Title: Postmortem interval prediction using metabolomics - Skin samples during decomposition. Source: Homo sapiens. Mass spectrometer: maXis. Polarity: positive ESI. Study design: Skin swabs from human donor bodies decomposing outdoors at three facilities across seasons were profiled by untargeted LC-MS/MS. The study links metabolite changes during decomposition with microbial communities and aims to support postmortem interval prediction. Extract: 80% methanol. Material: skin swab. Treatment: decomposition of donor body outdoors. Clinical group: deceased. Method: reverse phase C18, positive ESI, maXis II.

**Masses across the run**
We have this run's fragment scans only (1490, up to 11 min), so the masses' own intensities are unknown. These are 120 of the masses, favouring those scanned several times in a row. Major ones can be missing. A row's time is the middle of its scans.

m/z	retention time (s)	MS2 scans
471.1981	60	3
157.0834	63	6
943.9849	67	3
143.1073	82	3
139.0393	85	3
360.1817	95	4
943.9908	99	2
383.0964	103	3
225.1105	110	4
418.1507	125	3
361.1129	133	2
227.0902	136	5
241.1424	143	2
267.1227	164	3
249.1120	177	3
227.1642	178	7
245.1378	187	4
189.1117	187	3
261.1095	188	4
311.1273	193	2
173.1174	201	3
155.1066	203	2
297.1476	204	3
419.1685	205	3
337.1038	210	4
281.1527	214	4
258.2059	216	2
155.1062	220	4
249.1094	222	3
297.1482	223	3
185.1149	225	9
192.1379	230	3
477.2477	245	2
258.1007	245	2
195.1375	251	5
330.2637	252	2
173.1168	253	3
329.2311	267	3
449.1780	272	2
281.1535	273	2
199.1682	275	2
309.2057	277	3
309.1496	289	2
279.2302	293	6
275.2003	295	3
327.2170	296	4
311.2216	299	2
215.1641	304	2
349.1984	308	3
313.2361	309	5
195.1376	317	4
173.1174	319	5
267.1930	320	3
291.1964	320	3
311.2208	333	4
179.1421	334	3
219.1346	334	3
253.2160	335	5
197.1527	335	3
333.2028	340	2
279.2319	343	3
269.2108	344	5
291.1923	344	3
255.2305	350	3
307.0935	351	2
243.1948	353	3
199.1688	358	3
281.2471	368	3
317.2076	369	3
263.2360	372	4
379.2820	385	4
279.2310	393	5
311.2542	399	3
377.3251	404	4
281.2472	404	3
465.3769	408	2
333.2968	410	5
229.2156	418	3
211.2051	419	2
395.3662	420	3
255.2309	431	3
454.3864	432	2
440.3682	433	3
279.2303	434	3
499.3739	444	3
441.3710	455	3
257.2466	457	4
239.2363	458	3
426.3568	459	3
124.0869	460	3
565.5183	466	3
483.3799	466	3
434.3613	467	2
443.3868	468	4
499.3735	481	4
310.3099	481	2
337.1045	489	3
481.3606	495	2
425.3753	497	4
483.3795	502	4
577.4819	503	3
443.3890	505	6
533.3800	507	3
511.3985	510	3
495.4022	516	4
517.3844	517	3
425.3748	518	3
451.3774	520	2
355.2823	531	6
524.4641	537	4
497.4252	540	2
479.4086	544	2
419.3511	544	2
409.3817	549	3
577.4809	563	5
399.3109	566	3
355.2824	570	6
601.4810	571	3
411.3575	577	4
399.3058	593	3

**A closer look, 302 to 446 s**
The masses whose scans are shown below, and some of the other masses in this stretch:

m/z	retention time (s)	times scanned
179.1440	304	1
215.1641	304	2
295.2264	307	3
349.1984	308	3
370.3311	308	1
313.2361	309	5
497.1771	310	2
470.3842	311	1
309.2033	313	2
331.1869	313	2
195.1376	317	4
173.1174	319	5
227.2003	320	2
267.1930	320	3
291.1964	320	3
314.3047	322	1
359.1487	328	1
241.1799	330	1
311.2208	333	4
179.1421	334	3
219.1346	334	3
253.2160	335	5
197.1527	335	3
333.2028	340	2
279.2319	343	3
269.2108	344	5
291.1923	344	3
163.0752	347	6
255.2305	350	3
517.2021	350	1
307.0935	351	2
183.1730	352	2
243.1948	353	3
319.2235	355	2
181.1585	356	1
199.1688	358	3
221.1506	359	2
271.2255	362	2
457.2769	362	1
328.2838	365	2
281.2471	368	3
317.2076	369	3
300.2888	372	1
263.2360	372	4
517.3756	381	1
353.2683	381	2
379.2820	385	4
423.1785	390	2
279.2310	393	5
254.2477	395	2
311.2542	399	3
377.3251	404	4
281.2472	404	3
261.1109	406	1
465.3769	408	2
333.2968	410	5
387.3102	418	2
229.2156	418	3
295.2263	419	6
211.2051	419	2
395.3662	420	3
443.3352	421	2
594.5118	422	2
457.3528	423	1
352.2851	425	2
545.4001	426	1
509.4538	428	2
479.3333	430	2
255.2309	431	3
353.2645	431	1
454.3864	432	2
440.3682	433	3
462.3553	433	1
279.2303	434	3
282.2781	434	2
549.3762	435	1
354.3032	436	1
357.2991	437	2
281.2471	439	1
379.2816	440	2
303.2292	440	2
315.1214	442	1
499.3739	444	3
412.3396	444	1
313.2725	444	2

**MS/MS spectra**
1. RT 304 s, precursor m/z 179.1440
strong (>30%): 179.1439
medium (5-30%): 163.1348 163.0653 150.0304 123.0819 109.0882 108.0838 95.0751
Ion formula probably C12H19O+. A better scan would help confirm this.

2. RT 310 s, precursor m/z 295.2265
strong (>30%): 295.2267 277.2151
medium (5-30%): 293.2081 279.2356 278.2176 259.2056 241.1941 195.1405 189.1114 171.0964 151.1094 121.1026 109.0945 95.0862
Composition C18H31O3+; not identified further. Estimated probability 1.00.
Assigned peaks: m/z 95.0862 C7H11+; m/z 121.1026 C9H13+; m/z 241.1941 C18H25+ (loss of 3 H2O); m/z 259.2056 C18H27O+ (loss of 2 H2O); m/z 277.2151 C18H29O2+ (loss of H2O); m/z 295.2267 C18H31O3+ precursor

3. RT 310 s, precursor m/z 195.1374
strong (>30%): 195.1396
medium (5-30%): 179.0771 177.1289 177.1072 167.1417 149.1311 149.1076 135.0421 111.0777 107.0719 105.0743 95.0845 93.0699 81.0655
Composition C12H19O2+; not identified further.

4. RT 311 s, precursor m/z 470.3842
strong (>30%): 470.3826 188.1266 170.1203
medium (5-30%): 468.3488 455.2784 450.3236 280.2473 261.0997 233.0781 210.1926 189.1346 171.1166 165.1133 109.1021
Ion formula probably C27H52NO5+.

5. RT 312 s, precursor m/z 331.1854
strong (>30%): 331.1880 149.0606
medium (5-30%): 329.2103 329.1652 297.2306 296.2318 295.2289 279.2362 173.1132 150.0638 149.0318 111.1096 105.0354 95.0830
Ion formula probably C18H28NaO4+. Another ion of the same compound would help confirm this.

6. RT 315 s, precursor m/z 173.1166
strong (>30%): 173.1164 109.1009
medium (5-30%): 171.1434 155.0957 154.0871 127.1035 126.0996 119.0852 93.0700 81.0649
C9H17O3+; most likely C9H16O3 as [M+H]+. No structure assigned. Estimated probability 0.82.
Assigned peaks: m/z 93.0700 C7H9+; m/z 109.1009 C8H13+ (loss of CH2O2 + H2O); m/z 119.0852 C9H11+ (loss of 3 H2O); m/z 173.1164 C9H17O3+ precursor
Possible structures for C9H16O3 [M+H]+ (probability): 0.46 Hexacyclonate, O=C(O)CC1(CO)CCCCC1; 0.54 not listed

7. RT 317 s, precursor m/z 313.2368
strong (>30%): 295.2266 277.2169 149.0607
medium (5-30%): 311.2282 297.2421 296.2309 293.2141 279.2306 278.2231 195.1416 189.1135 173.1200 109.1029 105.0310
Composition C18H33O4+; not identified further. Estimated probability 0.92.
Assigned peaks: m/z 109.1029 C8H13+; m/z 149.0607 C9H9O2+; m/z 189.1135 C9H17O4+; m/z 277.2169 C18H29O2+ (loss of 2 H2O); m/z 295.2266 C18H31O3+ (loss of H2O)

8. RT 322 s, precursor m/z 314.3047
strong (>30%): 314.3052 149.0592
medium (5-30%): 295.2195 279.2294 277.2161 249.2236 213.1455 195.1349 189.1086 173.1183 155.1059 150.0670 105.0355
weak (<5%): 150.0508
Ion formula probably C19H40NO2+. A better scan would help confirm this.

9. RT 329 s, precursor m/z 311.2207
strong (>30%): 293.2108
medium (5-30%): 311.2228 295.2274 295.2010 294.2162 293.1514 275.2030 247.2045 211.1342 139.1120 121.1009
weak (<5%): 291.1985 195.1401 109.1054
Composition C18H31O4+; not identified further. Estimated probability 0.95.
Assigned peaks: m/z 121.1009 C9H13+; m/z 139.1120 C9H15O+; m/z 195.1401 C12H19O2+; m/z 211.1342 C12H19O3+; m/z 247.2045 C17H27O+ (loss of CH2O2 + H2O); m/z 275.2030 C18H27O2+ (loss of 2 H2O); m/z 293.2108 C18H29O3+ (loss of H2O); m/z 311.2228 C18H31O4+ precursor

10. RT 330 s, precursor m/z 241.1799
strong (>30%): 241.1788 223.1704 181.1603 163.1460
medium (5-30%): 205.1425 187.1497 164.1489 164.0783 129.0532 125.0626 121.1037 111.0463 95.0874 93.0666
Ion formula probably C14H25O3+. Estimated probability 0.80.
Assigned peaks: m/z 95.0874 C7H11+; m/z 129.0532 C6H9O3+; m/z 181.1603 C12H21O+ (loss of C2H4O2); m/z 187.1497 C14H19+ (loss of 3 H2O); m/z 223.1704 C14H23O2+ (loss of H2O); m/z 241.1788 C14H25O3+ precursor

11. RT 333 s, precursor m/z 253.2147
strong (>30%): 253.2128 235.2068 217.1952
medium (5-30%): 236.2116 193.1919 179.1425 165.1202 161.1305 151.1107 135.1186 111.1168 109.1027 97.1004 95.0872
Composition C16H29O2+; not identified further. Estimated probability 0.99.
Assigned peaks: m/z 95.0872 C7H11+; m/z 97.1004 C7H13+; m/z 109.1027 C8H13+; m/z 111.1168 C8H15+; m/z 135.1186 C10H15+; m/z 151.1107 C10H15O+; m/z 179.1425 C12H19O+ (loss of C4H10O); m/z 217.1952 C16H25+ (loss of 2 H2O); m/z 235.2068 C16H27O+ (loss of H2O)

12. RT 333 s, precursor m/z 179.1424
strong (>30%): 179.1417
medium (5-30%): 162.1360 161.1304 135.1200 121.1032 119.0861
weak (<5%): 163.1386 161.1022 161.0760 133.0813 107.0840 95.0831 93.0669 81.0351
Composition C12H19O+; not identified further. A better scan would help confirm this.

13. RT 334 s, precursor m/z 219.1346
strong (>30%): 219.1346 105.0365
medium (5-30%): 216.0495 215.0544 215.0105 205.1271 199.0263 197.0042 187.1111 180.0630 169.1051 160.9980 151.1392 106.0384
Composition C12H20NaO2+; not identified further. Another ion of the same compound would help confirm this. Much of the strong signal is not assigned to this ion.

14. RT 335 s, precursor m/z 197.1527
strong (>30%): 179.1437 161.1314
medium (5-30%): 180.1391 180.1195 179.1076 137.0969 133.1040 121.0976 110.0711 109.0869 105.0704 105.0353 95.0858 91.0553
C12H21O2+; most likely C12H20O2 as [M+H]+. No structure assigned. Estimated probability 0.90.
Assigned peaks: m/z 91.0553 C7H7+; m/z 95.0858 C7H11+; m/z 105.0704 C8H9+; m/z 137.0969 C9H13O+ (loss of C3H8O); m/z 161.1314 C12H17+ (loss of 2 H2O); m/z 179.1437 C12H19O+ (loss of H2O)
Possible structures for C12H20O2 [M+H]+ (probability): 0.23 6-Dodecen-4-olide, CCCCCC=CCC1CCC(=O)O1; 0.11 2-propyl-2,3,4,5,8,9-hexahydrooxecin-10-one, CCCC1CCCC=CCCC(=O)O1; 0.07 3-ethylidene-5-hexyloxolan-2-one, CC=C1CC(CCCCCC)OC1=O; 0.59 not listed

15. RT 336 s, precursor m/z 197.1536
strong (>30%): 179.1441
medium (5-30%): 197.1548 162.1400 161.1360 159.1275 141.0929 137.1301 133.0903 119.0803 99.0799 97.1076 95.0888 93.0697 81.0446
Composition C12H21O2+; not identified further. Estimated probability 0.94.
Assigned peaks: m/z 93.0697 C7H9+; m/z 99.0799 C6H11O+ (loss of C6H10O); m/z 141.0929 C8H13O2+ (loss of C4H8); m/z 179.1441 C12H19O+ (loss of H2O); m/z 197.1548 C12H21O2+ precursor
Possible structures for C12H20O2 [M+H]+ (probability): 0.14 8,8-dimethyl-1-oxaspiro[4.6]undecan-2-one, CC1(C)CCCC2(CCC(=O)O2)CC1; 0.03 6,8,8-trimethyl-1-oxaspiro[4.5]decan-2-one, CC1CC(C)(C)CCC12CCC(=O)O2; 0.83 not listed

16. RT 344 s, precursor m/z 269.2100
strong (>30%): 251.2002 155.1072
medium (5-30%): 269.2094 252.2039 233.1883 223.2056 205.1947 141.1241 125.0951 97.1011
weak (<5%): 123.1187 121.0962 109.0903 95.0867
C16H29O3+; most likely C16H28O3 as [M+H]+. No structure assigned. Estimated probability 0.75.
Assigned peaks: m/z 97.1011 C7H13+; m/z 125.0951 C8H13O+; m/z 155.1072 C9H15O2+; m/z 205.1947 C15H25+ (loss of CH2O2 + H2O); m/z 223.2056 C15H27O+ (loss of CH2O2); m/z 233.1883 C16H25O+ (loss of 2 H2O); m/z 251.2002 C16H27O2+ (loss of H2O); m/z 269.2094 C16H29O3+ precursor

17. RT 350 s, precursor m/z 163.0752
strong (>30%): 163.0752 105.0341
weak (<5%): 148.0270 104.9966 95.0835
Composition C10H11O2+; not identified further. Possibly formed in the source. Estimated probability 0.90.
Assigned peaks: m/z 105.0341 C7H5O+ (loss of C3H6O); m/z 163.0752 C10H11O2+ precursor

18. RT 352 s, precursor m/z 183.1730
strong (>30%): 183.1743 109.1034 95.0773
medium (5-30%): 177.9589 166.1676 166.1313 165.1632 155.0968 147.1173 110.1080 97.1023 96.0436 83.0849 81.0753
Composition C12H23O+; not identified further. A better scan would help confirm this.

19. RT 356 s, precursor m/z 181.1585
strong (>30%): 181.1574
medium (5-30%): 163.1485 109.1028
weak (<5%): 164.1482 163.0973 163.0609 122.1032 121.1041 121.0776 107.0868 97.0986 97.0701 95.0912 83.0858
C12H21O+; most likely C12H20O as [M+H]+. No structure assigned. Estimated probability 0.90.
Assigned peaks: m/z 83.0858 C6H11+ (loss of C6H10O); m/z 107.0868 C8H11+ (loss of C4H10O); m/z 109.1028 C8H13+ (loss of C4H8O); m/z 163.1485 C12H19+ (loss of H2O); m/z 181.1574 C12H21O+ precursor

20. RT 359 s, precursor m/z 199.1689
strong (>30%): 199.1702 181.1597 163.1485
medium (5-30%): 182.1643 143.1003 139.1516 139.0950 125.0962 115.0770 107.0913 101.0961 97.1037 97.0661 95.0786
Likely gamma-Dodecalactone, CCCCCCCCC1CCC(=O)O1 or a close isomer (C12H22O2, [M+H]+). Estimated probability 0.76. Class: Lactones.
Assigned peaks: m/z 97.0661 C6H9O+; m/z 101.0961 C6H13O+ (loss of C6H10O); m/z 115.0770 C6H11O2+ (loss of C6H12); m/z 125.0962 C8H13O+ (loss of C4H10O); m/z 163.1485 C12H19+ (loss of 2 H2O); m/z 181.1597 C12H21O+ (loss of H2O); m/z 199.1702 C12H23O2+ precursor
Possible structures for C12H22O2 [M+H]+ (probability): 0.19 gamma-Dodecalactone, CCCCCCCCC1CCC(=O)O1; 0.15 5-Dodecanolide, CCCCCCCC1CCCC(=O)O1; 0.07 8-pentyloxocan-2-one, CCCCCC1CCCCCC(=O)O1; 0.07 10-Methylundecan-4-olide, CC(C)CCCCCC1CCC(=O)O1; 0.03 9-butyloxonan-2-one, CCCCC1CCCCCCC(=O)O1; 0.49 not listed

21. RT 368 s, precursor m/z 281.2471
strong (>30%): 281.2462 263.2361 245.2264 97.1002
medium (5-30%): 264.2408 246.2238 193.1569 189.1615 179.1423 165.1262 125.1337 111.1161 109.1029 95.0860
Composition C18H33O2+; not identified further. Estimated probability 1.00. Class: Fatty Acyls.
Assigned peaks: m/z 95.0860 C7H11+; m/z 97.1002 C7H13+; m/z 109.1029 C8H13+; m/z 111.1161 C8H15+; m/z 125.1337 C9H17+; m/z 165.1262 C11H17O+; m/z 179.1423 C12H19O+; m/z 193.1569 C13H21O+ (loss of C5H12O); m/z 245.2264 C18H29+ (loss of 2 H2O); m/z 263.2361 C18H31O+ (loss of H2O); m/z 281.2462 C18H33O2+ precursor

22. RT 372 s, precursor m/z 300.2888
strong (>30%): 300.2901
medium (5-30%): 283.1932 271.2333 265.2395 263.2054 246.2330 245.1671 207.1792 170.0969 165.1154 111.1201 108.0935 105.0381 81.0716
Ion formula probably C18H38NO2+.

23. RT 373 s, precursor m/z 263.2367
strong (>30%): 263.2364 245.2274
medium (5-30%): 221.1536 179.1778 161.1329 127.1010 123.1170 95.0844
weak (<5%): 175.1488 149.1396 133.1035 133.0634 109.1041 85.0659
Composition C18H31O+; not identified further. Estimated probability 0.97.
Assigned peaks: m/z 85.0659 C5H9O+; m/z 95.0844 C7H11+; m/z 123.1170 C9H15+; m/z 161.1329 C12H17+; m/z 175.1488 C13H19+ (loss of C5H12O); m/z 179.1778 C13H23+ (loss of C5H8O); m/z 245.2274 C18H29+ (loss of H2O); m/z 263.2364 C18H31O+ precursor

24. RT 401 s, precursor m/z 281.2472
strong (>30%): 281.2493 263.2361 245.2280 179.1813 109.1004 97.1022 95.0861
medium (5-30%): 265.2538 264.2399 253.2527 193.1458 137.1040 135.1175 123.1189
Composition C18H33O2+; not identified further. Estimated probability 0.99.
Assigned peaks: m/z 95.0861 C7H11+; m/z 97.1022 C7H13+; m/z 109.1004 C8H13+; m/z 135.1175 C10H15+; m/z 179.1813 C13H23+; m/z 245.2280 C18H29+ (loss of 2 H2O); m/z 253.2527 C17H33O+ (loss of CO); m/z 263.2361 C18H31O+ (loss of H2O); m/z 281.2493 C18H33O2+ precursor

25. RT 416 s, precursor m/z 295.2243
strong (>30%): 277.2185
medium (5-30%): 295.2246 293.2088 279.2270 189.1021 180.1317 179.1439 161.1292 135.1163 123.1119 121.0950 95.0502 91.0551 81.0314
Composition C18H31O3+; not identified further. Estimated probability 0.94.
Assigned peaks: m/z 91.0551 C7H7+; m/z 95.0502 C6H7O+; m/z 135.1163 C10H15+; m/z 179.1439 C12H19O+; m/z 277.2185 C18H29O2+ (loss of H2O); m/z 295.2246 C18H31O3+ precursor

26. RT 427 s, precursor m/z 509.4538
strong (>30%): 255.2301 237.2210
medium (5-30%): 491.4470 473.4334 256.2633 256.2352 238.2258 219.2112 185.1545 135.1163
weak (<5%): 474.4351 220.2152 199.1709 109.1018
Composition C32H61O4+; not identified further. Estimated probability 1.00.
Assigned peaks: m/z 109.1018 C8H13+; m/z 135.1163 C10H15+; m/z 185.1545 C11H21O2+; m/z 199.1709 C12H23O2+; m/z 219.2112 C16H27+; m/z 237.2210 C16H29O+; m/z 255.2301 C16H31O2+; m/z 473.4334 C32H57O2+ (loss of 2 H2O); m/z 491.4470 C32H59O3+ (loss of H2O)

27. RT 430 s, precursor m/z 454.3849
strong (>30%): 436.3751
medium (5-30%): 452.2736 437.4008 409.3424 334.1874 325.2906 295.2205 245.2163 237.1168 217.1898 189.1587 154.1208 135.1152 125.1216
Ion formula probably C27H52NO4+. A better scan would help confirm this.

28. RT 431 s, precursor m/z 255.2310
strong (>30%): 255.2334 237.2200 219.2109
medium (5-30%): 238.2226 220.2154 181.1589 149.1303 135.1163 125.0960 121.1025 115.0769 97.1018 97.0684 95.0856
Composition C16H31O2+; not identified further. Estimated probability 1.00.
Assigned peaks: m/z 95.0856 C7H11+; m/z 97.1018 C7H13+; m/z 115.0769 C6H11O2+; m/z 121.1025 C9H13+; m/z 125.0960 C8H13O+; m/z 135.1163 C10H15+; m/z 181.1589 C12H21O+ (loss of C4H10O); m/z 219.2109 C16H27+ (loss of 2 H2O); m/z 237.2200 C16H29O+ (loss of H2O); m/z 255.2334 C16H31O2+ precursor

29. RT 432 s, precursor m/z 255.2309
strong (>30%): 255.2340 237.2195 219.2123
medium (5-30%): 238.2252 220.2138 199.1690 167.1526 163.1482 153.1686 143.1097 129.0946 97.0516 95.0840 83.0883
Composition C16H31O2+; not identified further. Estimated probability 0.98.
Assigned peaks: m/z 95.0840 C7H11+; m/z 199.1690 C12H23O2+ (loss of C4H8); m/z 219.2123 C16H27+ (loss of 2 H2O); m/z 237.2195 C16H29O+ (loss of H2O); m/z 255.2340 C16H31O2+ precursor

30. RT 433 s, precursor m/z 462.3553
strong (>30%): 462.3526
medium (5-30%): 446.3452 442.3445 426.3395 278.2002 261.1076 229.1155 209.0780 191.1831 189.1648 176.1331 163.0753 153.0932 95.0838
Ion formula probably C26H49NNaO4+. Another ion of the same compound would help confirm this.

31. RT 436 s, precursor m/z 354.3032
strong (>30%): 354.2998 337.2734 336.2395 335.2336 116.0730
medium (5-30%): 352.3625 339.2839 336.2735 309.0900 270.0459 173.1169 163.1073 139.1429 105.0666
Ion formula probably C21H40NO3+. A better scan would help confirm this. Much of the strong signal is not assigned to this ion.

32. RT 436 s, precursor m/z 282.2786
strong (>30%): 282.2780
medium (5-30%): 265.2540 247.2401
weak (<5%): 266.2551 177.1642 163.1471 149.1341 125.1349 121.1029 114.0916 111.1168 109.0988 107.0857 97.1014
[M+H]+ of FA 18:1 amide, C18H35NO. Estimated probability 0.96.
Assigned peaks: m/z 97.1014 C7H13+; m/z 107.0857 C8H11+; m/z 111.1168 C8H15+; m/z 114.0916 C6H12NO+; m/z 121.1029 C9H13+; m/z 149.1341 C11H17+; m/z 247.2401 C18H31+ (loss of H2O + NH3); m/z 265.2540 C18H33O+ (loss of NH3); m/z 282.2780 C18H36NO+ precursor

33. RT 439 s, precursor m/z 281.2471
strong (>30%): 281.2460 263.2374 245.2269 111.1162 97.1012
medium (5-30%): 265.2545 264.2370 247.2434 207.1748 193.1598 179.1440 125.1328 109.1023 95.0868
Composition C18H33O2+; not identified further. Estimated probability 1.00. Class: Fatty Acyls.
Assigned peaks: m/z 95.0868 C7H11+; m/z 97.1012 C7H13+; m/z 109.1023 C8H13+; m/z 111.1162 C8H15+; m/z 125.1328 C9H17+; m/z 179.1440 C12H19O+; m/z 193.1598 C13H21O+ (loss of C5H12O); m/z 207.1748 C14H23O+ (loss of C4H10O); m/z 245.2269 C18H29+ (loss of 2 H2O); m/z 263.2374 C18H31O+ (loss of H2O); m/z 281.2460 C18H33O2+ precursor

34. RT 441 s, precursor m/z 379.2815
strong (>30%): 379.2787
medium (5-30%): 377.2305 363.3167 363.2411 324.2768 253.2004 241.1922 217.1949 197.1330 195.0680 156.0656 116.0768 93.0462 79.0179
Composition C21H40NaO4+; not identified further. Another ion of the same compound would help confirm this.

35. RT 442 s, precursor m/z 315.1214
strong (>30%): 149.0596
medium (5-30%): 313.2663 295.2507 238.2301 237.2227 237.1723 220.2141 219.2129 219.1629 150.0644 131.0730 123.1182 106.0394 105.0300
Tentatively Diethylene glycol dibenzoate, O=C(OCCOCCOC(=O)c1ccccc1)c1ccccc1 (C18H18O5, [M+H]+). A better scan would help confirm this. Estimated probability 0.70.
Assigned peaks: m/z 149.0596 C9H9O2+
Possible structures for C18H18O5 [M+H]+ (probability): 0.70 Diethylene glycol dibenzoate, O=C(OCCOCCOC(=O)c1ccccc1)c1ccccc1; 0.30 not listed

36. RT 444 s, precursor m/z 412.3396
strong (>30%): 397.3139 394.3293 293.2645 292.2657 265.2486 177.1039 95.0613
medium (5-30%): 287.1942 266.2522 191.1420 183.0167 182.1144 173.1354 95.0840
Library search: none. No confident formula. Losses from the precursor: H2O to 394.3293. Low-mass fragments fit 95.0613 C5H7N2+.

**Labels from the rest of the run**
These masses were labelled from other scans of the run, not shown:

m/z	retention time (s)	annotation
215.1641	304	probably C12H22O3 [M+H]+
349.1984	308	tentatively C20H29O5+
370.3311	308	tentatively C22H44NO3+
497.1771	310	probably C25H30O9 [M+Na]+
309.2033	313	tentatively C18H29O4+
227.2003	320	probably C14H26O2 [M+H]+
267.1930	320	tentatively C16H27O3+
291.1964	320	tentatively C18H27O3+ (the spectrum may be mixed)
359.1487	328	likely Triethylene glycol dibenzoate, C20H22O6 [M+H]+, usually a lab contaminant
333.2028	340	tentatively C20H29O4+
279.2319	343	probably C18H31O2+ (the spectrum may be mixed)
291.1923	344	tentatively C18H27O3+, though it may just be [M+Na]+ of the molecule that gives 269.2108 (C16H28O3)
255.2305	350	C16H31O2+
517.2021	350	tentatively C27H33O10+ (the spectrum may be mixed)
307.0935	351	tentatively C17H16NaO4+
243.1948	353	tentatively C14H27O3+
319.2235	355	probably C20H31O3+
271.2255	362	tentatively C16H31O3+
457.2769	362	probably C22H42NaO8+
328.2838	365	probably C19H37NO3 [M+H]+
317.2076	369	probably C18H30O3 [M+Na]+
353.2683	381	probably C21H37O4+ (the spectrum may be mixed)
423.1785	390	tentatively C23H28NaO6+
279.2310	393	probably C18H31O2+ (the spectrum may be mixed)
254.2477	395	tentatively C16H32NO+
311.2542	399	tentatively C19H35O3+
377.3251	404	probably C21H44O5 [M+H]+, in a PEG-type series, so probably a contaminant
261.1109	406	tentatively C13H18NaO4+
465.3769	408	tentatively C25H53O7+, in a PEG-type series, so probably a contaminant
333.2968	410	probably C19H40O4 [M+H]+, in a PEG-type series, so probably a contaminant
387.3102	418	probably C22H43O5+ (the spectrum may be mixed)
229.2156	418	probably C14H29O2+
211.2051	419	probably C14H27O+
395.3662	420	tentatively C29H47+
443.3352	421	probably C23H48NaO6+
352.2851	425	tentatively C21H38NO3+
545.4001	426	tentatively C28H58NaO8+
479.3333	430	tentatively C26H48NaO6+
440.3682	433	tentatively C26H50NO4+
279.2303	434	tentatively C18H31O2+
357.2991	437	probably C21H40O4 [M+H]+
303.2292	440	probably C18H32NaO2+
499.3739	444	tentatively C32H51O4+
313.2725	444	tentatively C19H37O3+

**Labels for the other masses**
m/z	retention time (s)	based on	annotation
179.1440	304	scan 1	tentatively C12H19O+
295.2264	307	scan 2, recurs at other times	C18H31O3+ (perhaps background, or a peak's tail)
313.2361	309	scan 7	C18H33O4+
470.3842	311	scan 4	tentatively C27H52NO5+
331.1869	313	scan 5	tentatively C18H28NaO4+
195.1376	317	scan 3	probably C12H19O2+
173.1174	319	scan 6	probably C9H16O3 [M+H]+
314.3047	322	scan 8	tentatively C19H40NO2+
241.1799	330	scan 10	tentatively C14H25O3+
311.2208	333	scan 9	C18H31O4+
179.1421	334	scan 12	probably C12H19O+
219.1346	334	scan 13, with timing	probably [M+Na]+ of the molecule that gives 197.1527 (C12H20O2)
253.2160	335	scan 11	C16H29O2+
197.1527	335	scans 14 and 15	probably C12H20O2 [M+H]+
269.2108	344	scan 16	probably C16H28O3 [M+H]+
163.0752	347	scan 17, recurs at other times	C10H11O2+ (perhaps background, or a peak's tail)
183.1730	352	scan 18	probably C12H23O+
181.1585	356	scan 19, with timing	probably [M+H-H2O]+ of the molecule that gives 199.1688 (likely gamma-Dodecalactone or an isomer)
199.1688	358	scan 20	likely gamma-Dodecalactone or an isomer, C12H22O2 [M+H]+
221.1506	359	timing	probably [M+Na]+ of the molecule that gives 199.1688 (likely gamma-Dodecalactone or an isomer)
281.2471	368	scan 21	C18H33O2+
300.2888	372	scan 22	tentatively C18H38NO2+
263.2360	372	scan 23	C18H31O+
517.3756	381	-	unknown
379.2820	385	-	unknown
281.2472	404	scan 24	C18H33O2+
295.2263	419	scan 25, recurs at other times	C18H31O3+ (perhaps background, or a peak's tail)
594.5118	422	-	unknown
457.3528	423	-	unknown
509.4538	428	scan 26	C32H61O4+
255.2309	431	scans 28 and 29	C16H31O2+
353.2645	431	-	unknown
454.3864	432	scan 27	tentatively C27H52NO4+
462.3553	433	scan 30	tentatively C26H49NNaO4+
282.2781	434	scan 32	FA 18:1 amide, C18H35NO [M+H]+, usually a lab contaminant
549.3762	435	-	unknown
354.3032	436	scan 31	tentatively C21H40NO3+ (the spectrum may be mixed)
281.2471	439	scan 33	C18H33O2+
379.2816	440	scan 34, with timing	probably [M+Na]+ of the molecule that gives 357.2991 (C21H40O4)
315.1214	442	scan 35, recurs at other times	tentatively Diethylene glycol dibenzoate, C18H18O5 [M+H]+, usually a lab contaminant (perhaps background, or a peak's tail)
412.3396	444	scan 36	unknown

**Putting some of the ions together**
- At 335 s, 2 masses probably come from one molecule, C12H20O2: 197.1527 [M+H]+ and 219.1346 [M+Na]+.
- At 358 s, 3 masses probably come from one molecule, likely gamma-Dodecalactone or an isomer (C12H22O2): 199.1688 [M+H]+, 221.1506 [M+Na]+ and 181.1585 [M+H-H2O]+.
- At 437 s, 2 masses probably come from one molecule, C21H40O4: 357.2991 [M+H]+ and 379.2816 [M+Na]+.